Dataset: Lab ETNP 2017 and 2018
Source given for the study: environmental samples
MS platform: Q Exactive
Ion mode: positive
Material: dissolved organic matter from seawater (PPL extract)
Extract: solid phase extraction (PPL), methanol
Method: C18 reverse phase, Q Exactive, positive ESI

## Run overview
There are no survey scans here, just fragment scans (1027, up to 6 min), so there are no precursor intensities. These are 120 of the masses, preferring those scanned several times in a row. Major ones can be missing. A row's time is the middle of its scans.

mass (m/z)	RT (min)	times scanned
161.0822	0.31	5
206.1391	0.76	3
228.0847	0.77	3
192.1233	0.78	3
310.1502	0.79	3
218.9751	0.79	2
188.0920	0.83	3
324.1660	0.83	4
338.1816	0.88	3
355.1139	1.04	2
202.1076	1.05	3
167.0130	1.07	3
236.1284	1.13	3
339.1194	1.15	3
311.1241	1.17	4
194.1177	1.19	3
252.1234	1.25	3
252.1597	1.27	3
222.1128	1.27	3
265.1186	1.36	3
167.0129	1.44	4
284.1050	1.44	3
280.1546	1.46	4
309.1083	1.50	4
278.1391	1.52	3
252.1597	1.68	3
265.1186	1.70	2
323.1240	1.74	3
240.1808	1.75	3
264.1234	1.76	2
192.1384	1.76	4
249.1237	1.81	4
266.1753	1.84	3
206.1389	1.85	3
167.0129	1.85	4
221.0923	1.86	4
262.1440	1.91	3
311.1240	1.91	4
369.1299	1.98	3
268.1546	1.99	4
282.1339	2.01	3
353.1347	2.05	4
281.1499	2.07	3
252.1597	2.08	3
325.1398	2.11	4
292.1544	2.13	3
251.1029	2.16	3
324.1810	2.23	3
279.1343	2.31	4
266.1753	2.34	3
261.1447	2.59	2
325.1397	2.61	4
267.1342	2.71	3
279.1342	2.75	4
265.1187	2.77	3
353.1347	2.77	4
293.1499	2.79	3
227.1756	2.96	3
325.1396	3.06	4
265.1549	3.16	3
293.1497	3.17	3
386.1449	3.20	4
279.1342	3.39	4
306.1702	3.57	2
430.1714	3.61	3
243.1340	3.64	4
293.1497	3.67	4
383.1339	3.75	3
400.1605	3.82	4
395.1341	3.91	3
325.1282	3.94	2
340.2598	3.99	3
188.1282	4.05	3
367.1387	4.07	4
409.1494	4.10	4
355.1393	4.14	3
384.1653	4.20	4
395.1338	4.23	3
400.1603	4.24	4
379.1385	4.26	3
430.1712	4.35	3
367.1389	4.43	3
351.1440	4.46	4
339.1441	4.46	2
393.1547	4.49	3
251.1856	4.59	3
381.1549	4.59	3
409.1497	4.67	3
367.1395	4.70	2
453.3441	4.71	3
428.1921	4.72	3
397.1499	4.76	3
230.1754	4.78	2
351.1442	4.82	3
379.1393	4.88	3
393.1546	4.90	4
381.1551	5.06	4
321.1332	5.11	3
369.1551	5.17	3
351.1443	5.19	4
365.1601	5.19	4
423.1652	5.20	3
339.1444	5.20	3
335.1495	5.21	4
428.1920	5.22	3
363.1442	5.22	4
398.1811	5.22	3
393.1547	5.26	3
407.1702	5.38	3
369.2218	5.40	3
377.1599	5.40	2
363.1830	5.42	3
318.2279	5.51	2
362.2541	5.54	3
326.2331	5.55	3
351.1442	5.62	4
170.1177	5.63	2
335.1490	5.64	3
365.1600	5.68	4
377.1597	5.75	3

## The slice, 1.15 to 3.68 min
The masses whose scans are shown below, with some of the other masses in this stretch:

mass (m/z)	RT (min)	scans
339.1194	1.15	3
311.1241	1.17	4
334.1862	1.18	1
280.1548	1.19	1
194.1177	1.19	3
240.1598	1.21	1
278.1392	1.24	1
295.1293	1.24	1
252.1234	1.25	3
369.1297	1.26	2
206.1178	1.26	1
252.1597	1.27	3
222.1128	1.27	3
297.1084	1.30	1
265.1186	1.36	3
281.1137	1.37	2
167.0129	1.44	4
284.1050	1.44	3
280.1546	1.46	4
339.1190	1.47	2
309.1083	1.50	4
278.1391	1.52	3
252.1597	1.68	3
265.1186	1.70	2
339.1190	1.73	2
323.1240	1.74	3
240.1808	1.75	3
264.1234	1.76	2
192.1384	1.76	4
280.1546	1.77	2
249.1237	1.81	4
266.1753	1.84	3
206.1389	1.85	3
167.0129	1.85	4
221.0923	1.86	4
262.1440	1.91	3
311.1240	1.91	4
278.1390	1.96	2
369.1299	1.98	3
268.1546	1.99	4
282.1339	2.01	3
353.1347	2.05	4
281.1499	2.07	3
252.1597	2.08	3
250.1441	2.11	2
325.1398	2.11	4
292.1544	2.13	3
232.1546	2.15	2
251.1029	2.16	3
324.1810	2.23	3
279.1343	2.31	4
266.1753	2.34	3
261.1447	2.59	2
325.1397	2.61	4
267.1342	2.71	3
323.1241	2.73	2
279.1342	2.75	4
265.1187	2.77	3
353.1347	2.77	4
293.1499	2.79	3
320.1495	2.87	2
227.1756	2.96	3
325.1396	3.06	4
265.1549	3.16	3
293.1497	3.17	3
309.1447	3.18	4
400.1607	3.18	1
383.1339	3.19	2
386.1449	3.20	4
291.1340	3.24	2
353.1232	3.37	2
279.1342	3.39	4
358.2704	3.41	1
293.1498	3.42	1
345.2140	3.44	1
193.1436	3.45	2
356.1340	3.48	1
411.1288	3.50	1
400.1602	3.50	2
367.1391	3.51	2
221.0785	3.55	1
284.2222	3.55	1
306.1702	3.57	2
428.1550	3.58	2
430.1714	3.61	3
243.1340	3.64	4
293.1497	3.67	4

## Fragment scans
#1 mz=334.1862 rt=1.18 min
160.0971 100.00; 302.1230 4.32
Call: Candidate ion formulas, none certain: C15H28NO7+, score 0.58. Low-mass fragments fit 160.0971 C7H14NO3+.

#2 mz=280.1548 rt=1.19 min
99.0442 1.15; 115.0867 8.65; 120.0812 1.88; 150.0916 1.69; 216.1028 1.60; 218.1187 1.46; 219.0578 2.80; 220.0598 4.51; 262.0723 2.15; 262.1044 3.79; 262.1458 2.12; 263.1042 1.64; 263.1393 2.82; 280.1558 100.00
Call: Ion formula probably C15H22NO4+. This scan alone may not settle the call.

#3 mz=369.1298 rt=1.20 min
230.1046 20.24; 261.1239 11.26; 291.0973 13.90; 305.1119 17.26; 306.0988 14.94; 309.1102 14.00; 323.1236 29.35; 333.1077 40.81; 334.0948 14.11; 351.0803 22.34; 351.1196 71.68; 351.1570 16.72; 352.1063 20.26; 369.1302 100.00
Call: Candidate ion formulas, none certain: C16H21N2O8+, score 0.95. If right, neutral C16H20N2O8, [M+H]+. Assuming C16H21N2O8+: fragment formulas: 351.1196 C16H19N2O7+, 333.1077 C16H17N2O6+, 323.1236 C15H19N2O6+, 291.0973 C14H15N2O5+, 261.1239 C14H17N2O3+. Neutral losses: H2O to 351.1196, 2 H2O to 333.1077, CH2O2 to 323.1236.

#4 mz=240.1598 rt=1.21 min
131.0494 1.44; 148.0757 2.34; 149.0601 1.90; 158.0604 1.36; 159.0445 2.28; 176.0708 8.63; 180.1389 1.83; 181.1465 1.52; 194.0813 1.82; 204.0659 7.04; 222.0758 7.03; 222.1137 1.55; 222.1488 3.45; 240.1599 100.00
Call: Ion formula probably C13H22NO3+. This spectrum alone may not be enough to confirm it.

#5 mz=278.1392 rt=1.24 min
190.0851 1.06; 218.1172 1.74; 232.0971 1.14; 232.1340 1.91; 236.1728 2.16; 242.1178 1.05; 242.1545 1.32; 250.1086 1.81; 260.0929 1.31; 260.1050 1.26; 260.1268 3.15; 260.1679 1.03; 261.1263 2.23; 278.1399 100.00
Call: Ion formula probably C15H20NO4+. Confidence 0.57.
Peak assignments: 218.1172: C13H16NO2+ loss of C2H4O2; 232.0971: C13H14NO3+ loss of C2H6O; 232.1340: C14H18NO2+ loss of CH2O2; 242.1178: C15H16NO2+ loss of 2 H2O; 250.1086: C13H16NO4+ loss of C2H4; 260.1050: C15H16O4+•; 278.1399: precursor

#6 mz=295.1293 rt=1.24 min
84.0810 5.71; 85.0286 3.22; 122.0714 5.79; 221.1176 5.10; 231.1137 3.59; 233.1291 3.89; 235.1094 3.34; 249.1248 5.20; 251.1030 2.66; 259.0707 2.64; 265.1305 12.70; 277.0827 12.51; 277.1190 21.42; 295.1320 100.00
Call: Neutral losses: H2O to 277.1190, CH2O2 to 249.1248, CH2O2 + H2O to 231.1137. Low-mass fragments fit 122.0714 C6H8N3+, 85.0286 C4H5O2+, 84.0810 C5H10N+. Possible markers: 84.0810 (lysine or pipecolate immonium).

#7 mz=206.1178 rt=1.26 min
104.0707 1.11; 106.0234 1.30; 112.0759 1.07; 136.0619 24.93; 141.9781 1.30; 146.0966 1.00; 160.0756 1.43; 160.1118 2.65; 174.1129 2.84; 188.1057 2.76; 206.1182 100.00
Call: Ion formula probably C12H16NO2+.

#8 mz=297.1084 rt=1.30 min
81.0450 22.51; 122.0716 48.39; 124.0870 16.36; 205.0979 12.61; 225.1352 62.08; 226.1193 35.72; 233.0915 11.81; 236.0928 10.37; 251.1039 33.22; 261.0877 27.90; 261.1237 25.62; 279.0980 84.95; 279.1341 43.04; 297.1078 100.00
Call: The ion is C13H17N2O6+.

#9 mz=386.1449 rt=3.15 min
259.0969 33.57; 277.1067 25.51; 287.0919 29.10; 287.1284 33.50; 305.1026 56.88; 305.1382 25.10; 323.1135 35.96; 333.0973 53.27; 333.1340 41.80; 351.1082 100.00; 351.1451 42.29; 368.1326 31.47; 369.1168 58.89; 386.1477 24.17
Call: The ion is C17H24NO9+. Confidence 1.00.
Peak assignments: 259.0969: C15H15O4+; 277.1067: C15H17O5+; 287.0919: C16H15O5+; 305.1026: C16H17O6+; 323.1135: C16H19O7+ loss of CH5NO2; 333.0973: C17H17O7+ loss of 2 H2O + NH3; 351.1082: C17H19O8+ loss of H2O + NH3; 386.1477: precursor

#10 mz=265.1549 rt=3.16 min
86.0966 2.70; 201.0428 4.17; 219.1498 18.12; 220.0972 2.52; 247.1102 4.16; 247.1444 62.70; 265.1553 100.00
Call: The ion is C14H21N2O3+. Confidence 1.00.
Peak assignments: 86.0966: C5H12N+; 219.1498: C13H19N2O+ loss of CH2O2; 220.0972: C12H14NO3+ loss of C2H7N; 247.1444: C14H19N2O2+ loss of H2O; 265.1553: precursor

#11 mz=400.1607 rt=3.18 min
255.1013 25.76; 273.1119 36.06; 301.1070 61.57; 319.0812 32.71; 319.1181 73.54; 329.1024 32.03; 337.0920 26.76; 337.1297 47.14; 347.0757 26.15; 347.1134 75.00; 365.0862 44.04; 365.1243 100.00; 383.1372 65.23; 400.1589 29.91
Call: The ion is C18H26NO9+. Confidence 1.00.
Peak assignments: 255.1013: C16H15O3+; 273.1119: C16H17O4+; 301.1070: C17H17O5+; 319.0812: C16H15O7+; 319.1181: C17H19O6+; 329.1024: C18H17O6+; 337.0920: C16H17O8+; 347.1134: C18H19O7+ loss of 2 H2O + NH3; 365.1243: C18H21O8+ loss of H2O + NH3; 400.1589: precursor

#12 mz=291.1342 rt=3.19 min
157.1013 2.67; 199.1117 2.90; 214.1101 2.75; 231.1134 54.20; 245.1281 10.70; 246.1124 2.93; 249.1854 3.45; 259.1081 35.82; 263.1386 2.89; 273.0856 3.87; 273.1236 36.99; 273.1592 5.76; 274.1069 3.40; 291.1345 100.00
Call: The ion is C15H19N2O4+. Confidence 1.00.
Peak assignments: 157.1013: C12H13+; 199.1117: C14H15O+ loss of CH4N2O3; 231.1134: C13H15N2O2+ loss of C2H4O2; 245.1281: C14H17N2O2+ loss of CH2O2; 246.1124: C14H16NO3+ loss of CH3NO; 259.1081: C14H15N2O3+ loss of CH4O; 263.1386: C14H19N2O3+ loss of CO; 273.1236: C15H17N2O3+ loss of H2O; 274.1069: C15H16NO4+ loss of NH3; 291.1345: precursor

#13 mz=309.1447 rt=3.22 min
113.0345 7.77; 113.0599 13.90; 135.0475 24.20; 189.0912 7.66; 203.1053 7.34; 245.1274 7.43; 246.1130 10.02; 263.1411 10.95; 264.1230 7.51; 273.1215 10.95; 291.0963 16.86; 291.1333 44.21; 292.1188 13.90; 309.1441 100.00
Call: The ion is C15H21N2O5+. Confidence 0.99.
Peak assignments: 113.0345: C4H5N2O2+; 113.0599: C6H9O2+; 189.0912: C12H13O2+; 246.1130: C14H16NO3+ loss of CH5NO2; 264.1230: C14H18NO4+ loss of CH3NO; 291.1333: C15H19N2O4+ loss of H2O; 292.1188: C15H18NO5+ loss of NH3; 309.1441: precursor

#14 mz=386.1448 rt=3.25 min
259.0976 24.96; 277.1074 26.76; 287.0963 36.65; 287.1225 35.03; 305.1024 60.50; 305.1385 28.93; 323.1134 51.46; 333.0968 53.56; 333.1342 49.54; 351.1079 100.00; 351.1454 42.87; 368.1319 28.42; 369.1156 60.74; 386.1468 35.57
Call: Likely formula C17H20O9 ([M+NH4]+, ion C17H24NO9+). Confidence 0.94.
Peak assignments: 259.0976: C15H15O4+; 277.1074: C15H17O5+; 305.1024: C16H17O6+; 323.1134: C16H19O7+ loss of CH5NO2; 333.0968: C17H17O7+ loss of 2 H2O + NH3; 351.1079: C17H19O8+ loss of H2O + NH3; 386.1468: precursor

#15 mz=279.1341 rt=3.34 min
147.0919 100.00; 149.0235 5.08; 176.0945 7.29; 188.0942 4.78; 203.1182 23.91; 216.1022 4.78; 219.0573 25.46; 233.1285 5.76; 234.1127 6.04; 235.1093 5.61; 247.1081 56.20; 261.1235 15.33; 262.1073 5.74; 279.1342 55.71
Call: Likely formula C14H18N2O4 ([M+H]+, ion C14H19N2O4+). Confidence 0.79.
Structure candidates for C14H18N2O4 [M+H]+, most likely first: alpha-ribazole, Cc1cc2ncn(C3OC(CO)C(O)C3O)c2cc1C, p=0.13; none of these, p=0.87
Peak assignments: 147.0919: C9H11N2+; 149.0235: C8H5O3+; 203.1182: C12H15N2O+ loss of C2H4O3; 216.1022: C13H14NO2+ loss of CH5NO2; 233.1285: C13H17N2O2+ loss of CH2O2; 234.1127: C13H16NO3+ loss of CH3NO; 247.1081: C13H15N2O3+ loss of CH4O; 261.1235: C14H17N2O3+ loss of H2O; 262.1073: C14H16NO4+ loss of NH3; 279.1342: precursor

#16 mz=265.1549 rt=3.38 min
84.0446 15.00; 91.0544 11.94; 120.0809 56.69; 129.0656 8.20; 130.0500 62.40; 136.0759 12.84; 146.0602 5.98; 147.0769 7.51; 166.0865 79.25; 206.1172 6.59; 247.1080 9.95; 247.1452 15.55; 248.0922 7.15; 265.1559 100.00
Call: The ion is C14H21N2O3+. Confidence 0.99.
Peak assignments: 84.0446: C4H6NO+; 91.0544: C7H7+; 120.0809: C8H10N+; 129.0656: C5H9N2O2+; 130.0500: C5H8NO3+; 136.0759: C8H10NO+; 146.0602: C9H8NO+; 147.0769: C5H11N2O3+; 166.0865: C9H12NO2+ loss of C5H9NO; 206.1172: C12H16NO2+ loss of C2H5NO; 247.1452: C14H19N2O2+ loss of H2O; 265.1559: precursor

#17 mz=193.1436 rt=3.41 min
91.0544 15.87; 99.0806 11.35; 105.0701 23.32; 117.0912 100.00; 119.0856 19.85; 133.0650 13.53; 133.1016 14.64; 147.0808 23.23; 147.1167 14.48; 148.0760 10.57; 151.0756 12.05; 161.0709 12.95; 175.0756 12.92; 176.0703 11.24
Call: Likely formula C9H20O4 ([M+H]+, ion C9H21O4+). Confidence 0.92.
Peak assignments: 91.0544: C7H7+; 99.0806: C6H11O+; 105.0701: C8H9+; 117.0912: C6H13O2+ loss of C3H8O2

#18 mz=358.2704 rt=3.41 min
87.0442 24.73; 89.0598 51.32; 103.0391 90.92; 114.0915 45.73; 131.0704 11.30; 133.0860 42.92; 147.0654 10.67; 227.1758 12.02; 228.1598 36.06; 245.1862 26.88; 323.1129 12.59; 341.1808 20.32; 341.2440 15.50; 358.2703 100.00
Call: [M+H]+ of C18H35N3O4; best candidate, uncertain: 6-[6-(6-aminohexanoylamino)hexanoylamino]hexanoic acid, NCCCCCC(=O)NCCCCCC(=O)NCCCCCC(=O)O. Confidence 0.66.
Structure candidates for C18H35N3O4 [M+H]+, most likely first: 6-[6-(6-aminohexanoylamino)hexanoylamino]hexanoic acid, NCCCCCC(=O)NCCCCCC(=O)NCCCCCC(=O)O, p=0.66; none of these, p=0.34
Peak assignments: 87.0442: C4H7O2+; 103.0391: C4H7O3+; 114.0915: C6H12NO+; 131.0704: C6H11O3+; 147.0654: C6H11O4+; 227.1758: C12H23N2O2+; 228.1598: C12H22NO3+; 245.1862: C12H25N2O3+; 341.2440: C18H33N2O4+ loss of NH3; 358.2703: precursor

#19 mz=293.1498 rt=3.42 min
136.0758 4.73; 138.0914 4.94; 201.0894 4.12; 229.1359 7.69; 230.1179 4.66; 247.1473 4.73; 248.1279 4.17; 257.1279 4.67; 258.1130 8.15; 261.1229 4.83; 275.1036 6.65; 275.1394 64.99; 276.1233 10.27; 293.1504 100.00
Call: The ion is C15H21N2O4+. Confidence 1.00.
Peak assignments: 136.0758: C8H10NO+; 138.0914: C8H12NO+; 230.1179: C14H16NO2+ loss of CH5NO2; 248.1279: C14H18NO3+ loss of CH3NO; 257.1279: C15H17N2O2+ loss of 2 H2O; 258.1130: C15H16NO3+ loss of H2O + NH3; 261.1229: C14H17N2O3+ loss of CH4O; 275.1394: C15H19N2O3+ loss of H2O; 276.1233: C15H18NO4+ loss of NH3; 293.1504: precursor

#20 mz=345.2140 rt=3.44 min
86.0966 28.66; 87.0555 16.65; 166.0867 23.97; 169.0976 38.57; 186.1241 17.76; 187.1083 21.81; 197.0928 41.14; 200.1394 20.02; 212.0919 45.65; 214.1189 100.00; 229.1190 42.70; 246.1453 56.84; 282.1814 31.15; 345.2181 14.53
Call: Tentatively Ile-Asn-Val, CCC(C)C(N)C(=O)NC(CC(N)=O)C(=O)NC(C(=O)O)C(C)C or a related isomer (C15H28N4O5, [M+H]+). Confidence 0.51. Class: Polypeptides.
Peak assignments: 86.0966: C5H12N+; 87.0555: C3H7N2O+; 166.0867: C9H12NO2+; 169.0976: C8H13N2O2+; 186.1241: C8H16N3O2+; 187.1083: C8H15N2O3+; 197.0928: C9H13N2O3+; 200.1394: C9H18N3O2+; 212.0919: C10H14NO4+; 214.1189: C9H16N3O3+; 229.1190: C10H17N2O4+; 246.1453: C10H20N3O4+ loss of C5H9NO; 282.1814: C14H24N3O3+ loss of CH5NO2

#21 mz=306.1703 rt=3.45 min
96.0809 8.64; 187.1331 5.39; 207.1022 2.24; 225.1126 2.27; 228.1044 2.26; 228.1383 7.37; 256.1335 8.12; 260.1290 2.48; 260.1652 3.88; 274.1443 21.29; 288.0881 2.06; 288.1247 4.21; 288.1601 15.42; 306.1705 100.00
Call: Likely formula C17H23NO4 ([M+H]+, ion C17H24NO4+). Confidence 0.86.
Peak assignments: 96.0809: C6H10N+; 187.1331: C10H19O3+; 207.1022: C12H15O3+ loss of C5H9NO; 225.1126: C12H17O4+ loss of C5H7N; 228.1383: C15H18NO+ loss of C2H6O3; 256.1335: C16H18NO2+; 260.1290: C15H18NO3+ loss of C2H6O; 260.1652: C16H22NO2+ loss of CH2O2; 274.1443: C16H20NO3+ loss of CH4O; 288.1601: C17H22NO3+ loss of H2O; 306.1705: precursor

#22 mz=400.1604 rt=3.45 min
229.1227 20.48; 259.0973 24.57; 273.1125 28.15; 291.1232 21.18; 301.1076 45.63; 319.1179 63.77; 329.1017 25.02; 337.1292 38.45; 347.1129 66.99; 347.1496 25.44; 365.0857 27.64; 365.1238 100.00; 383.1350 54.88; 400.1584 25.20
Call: The ion is C18H26NO9+. Confidence 1.00.
Peak assignments: 229.1227: C15H17O2+; 259.0973: C15H15O4+; 273.1125: C16H17O4+; 291.1232: C16H19O5+; 301.1076: C17H17O5+; 319.1179: C17H19O6+; 329.1017: C18H17O6+; 337.1292: C17H21O7+ loss of CH5NO2; 347.1129: C18H19O7+ loss of 2 H2O + NH3; 365.1238: C18H21O8+ loss of H2O + NH3; 383.1350: C18H23O9+ loss of NH3; 400.1584: precursor

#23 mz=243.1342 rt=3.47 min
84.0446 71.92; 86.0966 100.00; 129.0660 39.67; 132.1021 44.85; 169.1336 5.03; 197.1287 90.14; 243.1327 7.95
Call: The ion is C11H19N2O4+. Confidence 1.00. Class: Carboxylic acids and derivatives.
Peak assignments: 84.0446: C4H6NO+; 86.0966: C5H12N+; 129.0660: C5H9N2O2+; 132.1021: C6H14NO2+; 169.1336: C9H17N2O+ loss of C2H2O3; 197.1287: C10H17N2O2+ loss of CH2O2; 243.1327: precursor

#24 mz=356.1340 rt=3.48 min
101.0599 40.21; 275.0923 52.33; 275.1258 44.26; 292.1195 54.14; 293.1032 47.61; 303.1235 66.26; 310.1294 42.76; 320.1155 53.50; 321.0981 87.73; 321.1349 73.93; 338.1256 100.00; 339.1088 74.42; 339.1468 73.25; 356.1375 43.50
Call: The ion is C16H22NO8+. Confidence 0.94.
Peak assignments: 101.0599: C5H9O2+; 275.0923: C15H15O5+; 293.1032: C15H17O6+ loss of CH5NO2; 310.1294: C15H20NO6+ loss of CH2O2; 321.0981: C16H17O7+ loss of H2O + NH3; 339.1088: C16H19O8+ loss of NH3; 356.1375: precursor

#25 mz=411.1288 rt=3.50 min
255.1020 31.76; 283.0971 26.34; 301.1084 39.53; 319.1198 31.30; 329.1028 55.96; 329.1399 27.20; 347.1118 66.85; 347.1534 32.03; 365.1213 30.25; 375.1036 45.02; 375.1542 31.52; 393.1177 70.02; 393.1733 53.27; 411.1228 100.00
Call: Neutral losses: H2O to 393.1177, CH2O2 + H2O to 347.1118.

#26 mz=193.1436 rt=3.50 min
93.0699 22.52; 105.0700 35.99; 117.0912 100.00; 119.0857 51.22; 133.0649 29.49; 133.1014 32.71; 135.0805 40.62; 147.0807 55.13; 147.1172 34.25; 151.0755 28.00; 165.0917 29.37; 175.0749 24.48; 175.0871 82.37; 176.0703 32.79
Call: Low-mass fragments fit 117.0912 C6H13O2+.

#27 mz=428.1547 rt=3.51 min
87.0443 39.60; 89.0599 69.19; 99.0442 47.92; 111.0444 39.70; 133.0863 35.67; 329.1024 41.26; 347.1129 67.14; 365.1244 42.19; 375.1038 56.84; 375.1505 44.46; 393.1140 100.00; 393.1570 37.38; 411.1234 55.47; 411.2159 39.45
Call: The ion is C19H26NO10+. Confidence 0.99.
Peak assignments: 87.0443: C4H7O2+; 89.0599: C4H9O2+; 99.0442: C5H7O2+; 111.0444: C6H7O2+; 133.0863: C6H13O3+; 329.1024: C18H17O6+; 347.1129: C18H19O7+; 365.1244: C18H21O8+ loss of CH5NO2

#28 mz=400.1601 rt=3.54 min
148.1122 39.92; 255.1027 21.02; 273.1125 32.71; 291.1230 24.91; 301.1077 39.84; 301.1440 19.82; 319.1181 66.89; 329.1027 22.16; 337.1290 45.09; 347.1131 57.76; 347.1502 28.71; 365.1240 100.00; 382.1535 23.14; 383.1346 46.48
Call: The ion is C18H26NO9+. Confidence 1.00.
Peak assignments: 255.1027: C16H15O3+; 273.1125: C16H17O4+; 291.1230: C16H19O5+; 301.1077: C17H17O5+; 319.1181: C17H19O6+; 329.1027: C18H17O6+; 337.1290: C17H21O7+ loss of CH5NO2; 347.1131: C18H19O7+ loss of 2 H2O + NH3; 365.1240: C18H21O8+ loss of H2O + NH3; 383.1346: C18H23O9+ loss of NH3

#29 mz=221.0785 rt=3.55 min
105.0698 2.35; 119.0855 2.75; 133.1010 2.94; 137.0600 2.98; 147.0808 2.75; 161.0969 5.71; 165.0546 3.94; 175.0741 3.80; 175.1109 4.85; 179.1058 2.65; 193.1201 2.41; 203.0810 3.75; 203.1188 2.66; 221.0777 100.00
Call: The ion is C10H14NaO4+. Another ion of the same compound would help confirm this.

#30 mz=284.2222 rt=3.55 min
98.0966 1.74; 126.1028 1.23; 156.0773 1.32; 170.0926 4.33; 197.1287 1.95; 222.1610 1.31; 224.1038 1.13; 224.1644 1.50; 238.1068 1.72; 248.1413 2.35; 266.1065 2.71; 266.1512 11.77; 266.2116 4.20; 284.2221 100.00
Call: Ion formula probably C16H30NO3+. This spectrum alone may not be enough to confirm it.

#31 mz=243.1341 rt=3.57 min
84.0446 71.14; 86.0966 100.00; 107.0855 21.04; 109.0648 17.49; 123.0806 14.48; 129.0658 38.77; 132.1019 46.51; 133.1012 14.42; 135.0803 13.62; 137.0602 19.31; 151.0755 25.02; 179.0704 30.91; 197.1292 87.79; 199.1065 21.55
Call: Likely formula C11H18N2O4 ([M+H]+, ion C11H19N2O4+). Confidence 0.78.
Peak assignments: 84.0446: C4H6NO+; 86.0966: C5H12N+; 107.0855: C8H11+; 109.0648: C7H9O+; 123.0806: C8H11O+; 129.0658: C5H9N2O2+; 132.1019: C6H14NO2+; 133.1012: C10H13+; 135.0803: C9H11O+; 137.0602: C8H9O2+; 151.0755: C9H11O2+ loss of C2H8N2O2; 179.0704: C10H11O3+; 197.1292: C10H17N2O2+ loss of CH2O2

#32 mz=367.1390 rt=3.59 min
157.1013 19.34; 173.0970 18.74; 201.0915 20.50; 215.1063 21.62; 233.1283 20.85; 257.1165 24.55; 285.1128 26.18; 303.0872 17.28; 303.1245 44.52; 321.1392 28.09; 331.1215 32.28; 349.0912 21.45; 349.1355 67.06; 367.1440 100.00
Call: Likely formula C18H22O8 ([M+H]+, ion C18H23O8+).

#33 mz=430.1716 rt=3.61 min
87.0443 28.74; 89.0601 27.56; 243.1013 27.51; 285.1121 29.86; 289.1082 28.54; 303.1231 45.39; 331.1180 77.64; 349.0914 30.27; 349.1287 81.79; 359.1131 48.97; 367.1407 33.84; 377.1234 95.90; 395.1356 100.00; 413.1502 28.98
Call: Likely formula C19H24O10 ([M+NH4]+, ion C19H28NO10+). Confidence 0.95.
Peak assignments: 87.0443: C4H7O2+; 89.0601: C4H9O2+; 285.1121: C17H17O4+; 289.1082: C16H17O5+; 303.1231: C17H19O5+; 331.1180: C18H19O6+; 349.0914: C17H17O8+; 349.1287: C18H21O7+; 359.1131: C19H19O7+; 377.1234: C19H21O8+ loss of 2 H2O + NH3

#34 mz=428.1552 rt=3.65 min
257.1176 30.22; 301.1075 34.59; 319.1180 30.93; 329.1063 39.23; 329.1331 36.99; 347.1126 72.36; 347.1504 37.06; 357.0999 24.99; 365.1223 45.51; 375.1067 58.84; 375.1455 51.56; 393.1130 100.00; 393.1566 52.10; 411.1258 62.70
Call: The ion is C19H26NO10+. Confidence 0.99.
Peak assignments: 257.1176: C16H17O3+; 301.1075: C17H17O5+; 319.1180: C17H19O6+; 347.1126: C18H19O7+

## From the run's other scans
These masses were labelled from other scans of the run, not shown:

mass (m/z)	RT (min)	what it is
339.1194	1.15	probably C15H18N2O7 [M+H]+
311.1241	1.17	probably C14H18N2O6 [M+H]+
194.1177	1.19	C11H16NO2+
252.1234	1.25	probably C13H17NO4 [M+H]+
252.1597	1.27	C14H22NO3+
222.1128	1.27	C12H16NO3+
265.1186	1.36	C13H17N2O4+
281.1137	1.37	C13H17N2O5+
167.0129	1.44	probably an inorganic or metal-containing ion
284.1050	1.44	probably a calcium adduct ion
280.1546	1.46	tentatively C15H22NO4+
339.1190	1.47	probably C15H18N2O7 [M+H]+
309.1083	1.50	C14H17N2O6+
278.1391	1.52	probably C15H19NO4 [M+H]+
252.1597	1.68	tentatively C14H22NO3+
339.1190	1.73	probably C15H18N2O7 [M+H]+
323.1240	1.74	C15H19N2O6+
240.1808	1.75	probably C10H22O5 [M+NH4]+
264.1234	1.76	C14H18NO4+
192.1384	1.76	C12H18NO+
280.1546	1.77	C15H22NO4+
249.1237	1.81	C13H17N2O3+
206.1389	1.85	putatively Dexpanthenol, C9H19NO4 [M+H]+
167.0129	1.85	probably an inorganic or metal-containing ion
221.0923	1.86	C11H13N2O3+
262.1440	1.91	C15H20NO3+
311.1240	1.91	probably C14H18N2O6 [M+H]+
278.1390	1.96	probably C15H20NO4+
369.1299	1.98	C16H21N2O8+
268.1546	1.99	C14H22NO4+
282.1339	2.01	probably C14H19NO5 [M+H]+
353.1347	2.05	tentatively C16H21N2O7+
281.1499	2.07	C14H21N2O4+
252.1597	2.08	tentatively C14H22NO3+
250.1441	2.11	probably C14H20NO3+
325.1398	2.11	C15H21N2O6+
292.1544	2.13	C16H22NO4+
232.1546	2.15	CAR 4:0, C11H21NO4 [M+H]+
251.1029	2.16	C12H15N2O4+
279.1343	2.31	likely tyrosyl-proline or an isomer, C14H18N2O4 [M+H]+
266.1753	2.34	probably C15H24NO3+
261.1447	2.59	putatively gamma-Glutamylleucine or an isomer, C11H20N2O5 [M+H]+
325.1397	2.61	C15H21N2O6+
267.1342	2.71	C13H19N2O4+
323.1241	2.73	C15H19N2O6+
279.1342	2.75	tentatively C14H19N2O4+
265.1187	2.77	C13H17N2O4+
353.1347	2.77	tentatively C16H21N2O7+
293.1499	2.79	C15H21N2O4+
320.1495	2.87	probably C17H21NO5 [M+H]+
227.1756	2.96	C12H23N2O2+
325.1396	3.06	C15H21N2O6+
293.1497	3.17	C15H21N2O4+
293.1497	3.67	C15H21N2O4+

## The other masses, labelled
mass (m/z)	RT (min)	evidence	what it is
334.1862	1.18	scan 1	unknown
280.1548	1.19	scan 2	tentatively C15H22NO4+
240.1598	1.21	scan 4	tentatively C13H22NO3+
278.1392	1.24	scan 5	tentatively C15H20NO4+
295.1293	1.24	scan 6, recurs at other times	unknown (perhaps background, or a peak's tail)
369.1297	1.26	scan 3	unknown
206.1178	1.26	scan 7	tentatively C12H16NO2+
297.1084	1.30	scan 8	probably C13H17N2O6+
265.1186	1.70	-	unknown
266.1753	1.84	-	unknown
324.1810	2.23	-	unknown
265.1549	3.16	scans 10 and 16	C14H21N2O3+
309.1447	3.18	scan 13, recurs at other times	C15H21N2O5+ (perhaps background, or a peak's tail)
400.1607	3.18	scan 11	C18H26NO9+
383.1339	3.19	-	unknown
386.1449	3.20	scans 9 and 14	probably C17H20O9 [M+NH4]+
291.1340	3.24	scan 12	C15H19N2O4+
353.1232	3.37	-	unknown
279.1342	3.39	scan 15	probably C14H18N2O4 [M+H]+
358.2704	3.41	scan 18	tentatively 6-[6-(6-aminohexanoylamino)hexanoylamino]hexanoic acid, C18H35N3O4 [M+H]+, usually a lab contaminant
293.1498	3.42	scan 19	C15H21N2O4+
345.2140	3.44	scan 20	tentatively Ile-Asn-Val or an isomer, C15H28N4O5 [M+H]+
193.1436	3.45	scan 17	probably C9H20O4 [M+H]+
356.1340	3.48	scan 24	C16H22NO8+
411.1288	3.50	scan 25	unknown
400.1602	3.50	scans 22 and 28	C18H26NO9+
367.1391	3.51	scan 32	probably C18H22O8 [M+H]+
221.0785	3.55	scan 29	probably C10H14NaO4+
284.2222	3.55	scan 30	tentatively C16H30NO3+
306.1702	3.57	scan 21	probably C17H23NO4 [M+H]+
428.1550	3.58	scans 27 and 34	C19H26NO10+
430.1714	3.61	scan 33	probably C19H24O10 [M+NH4]+
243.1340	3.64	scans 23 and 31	probably C11H18N2O4 [M+H]+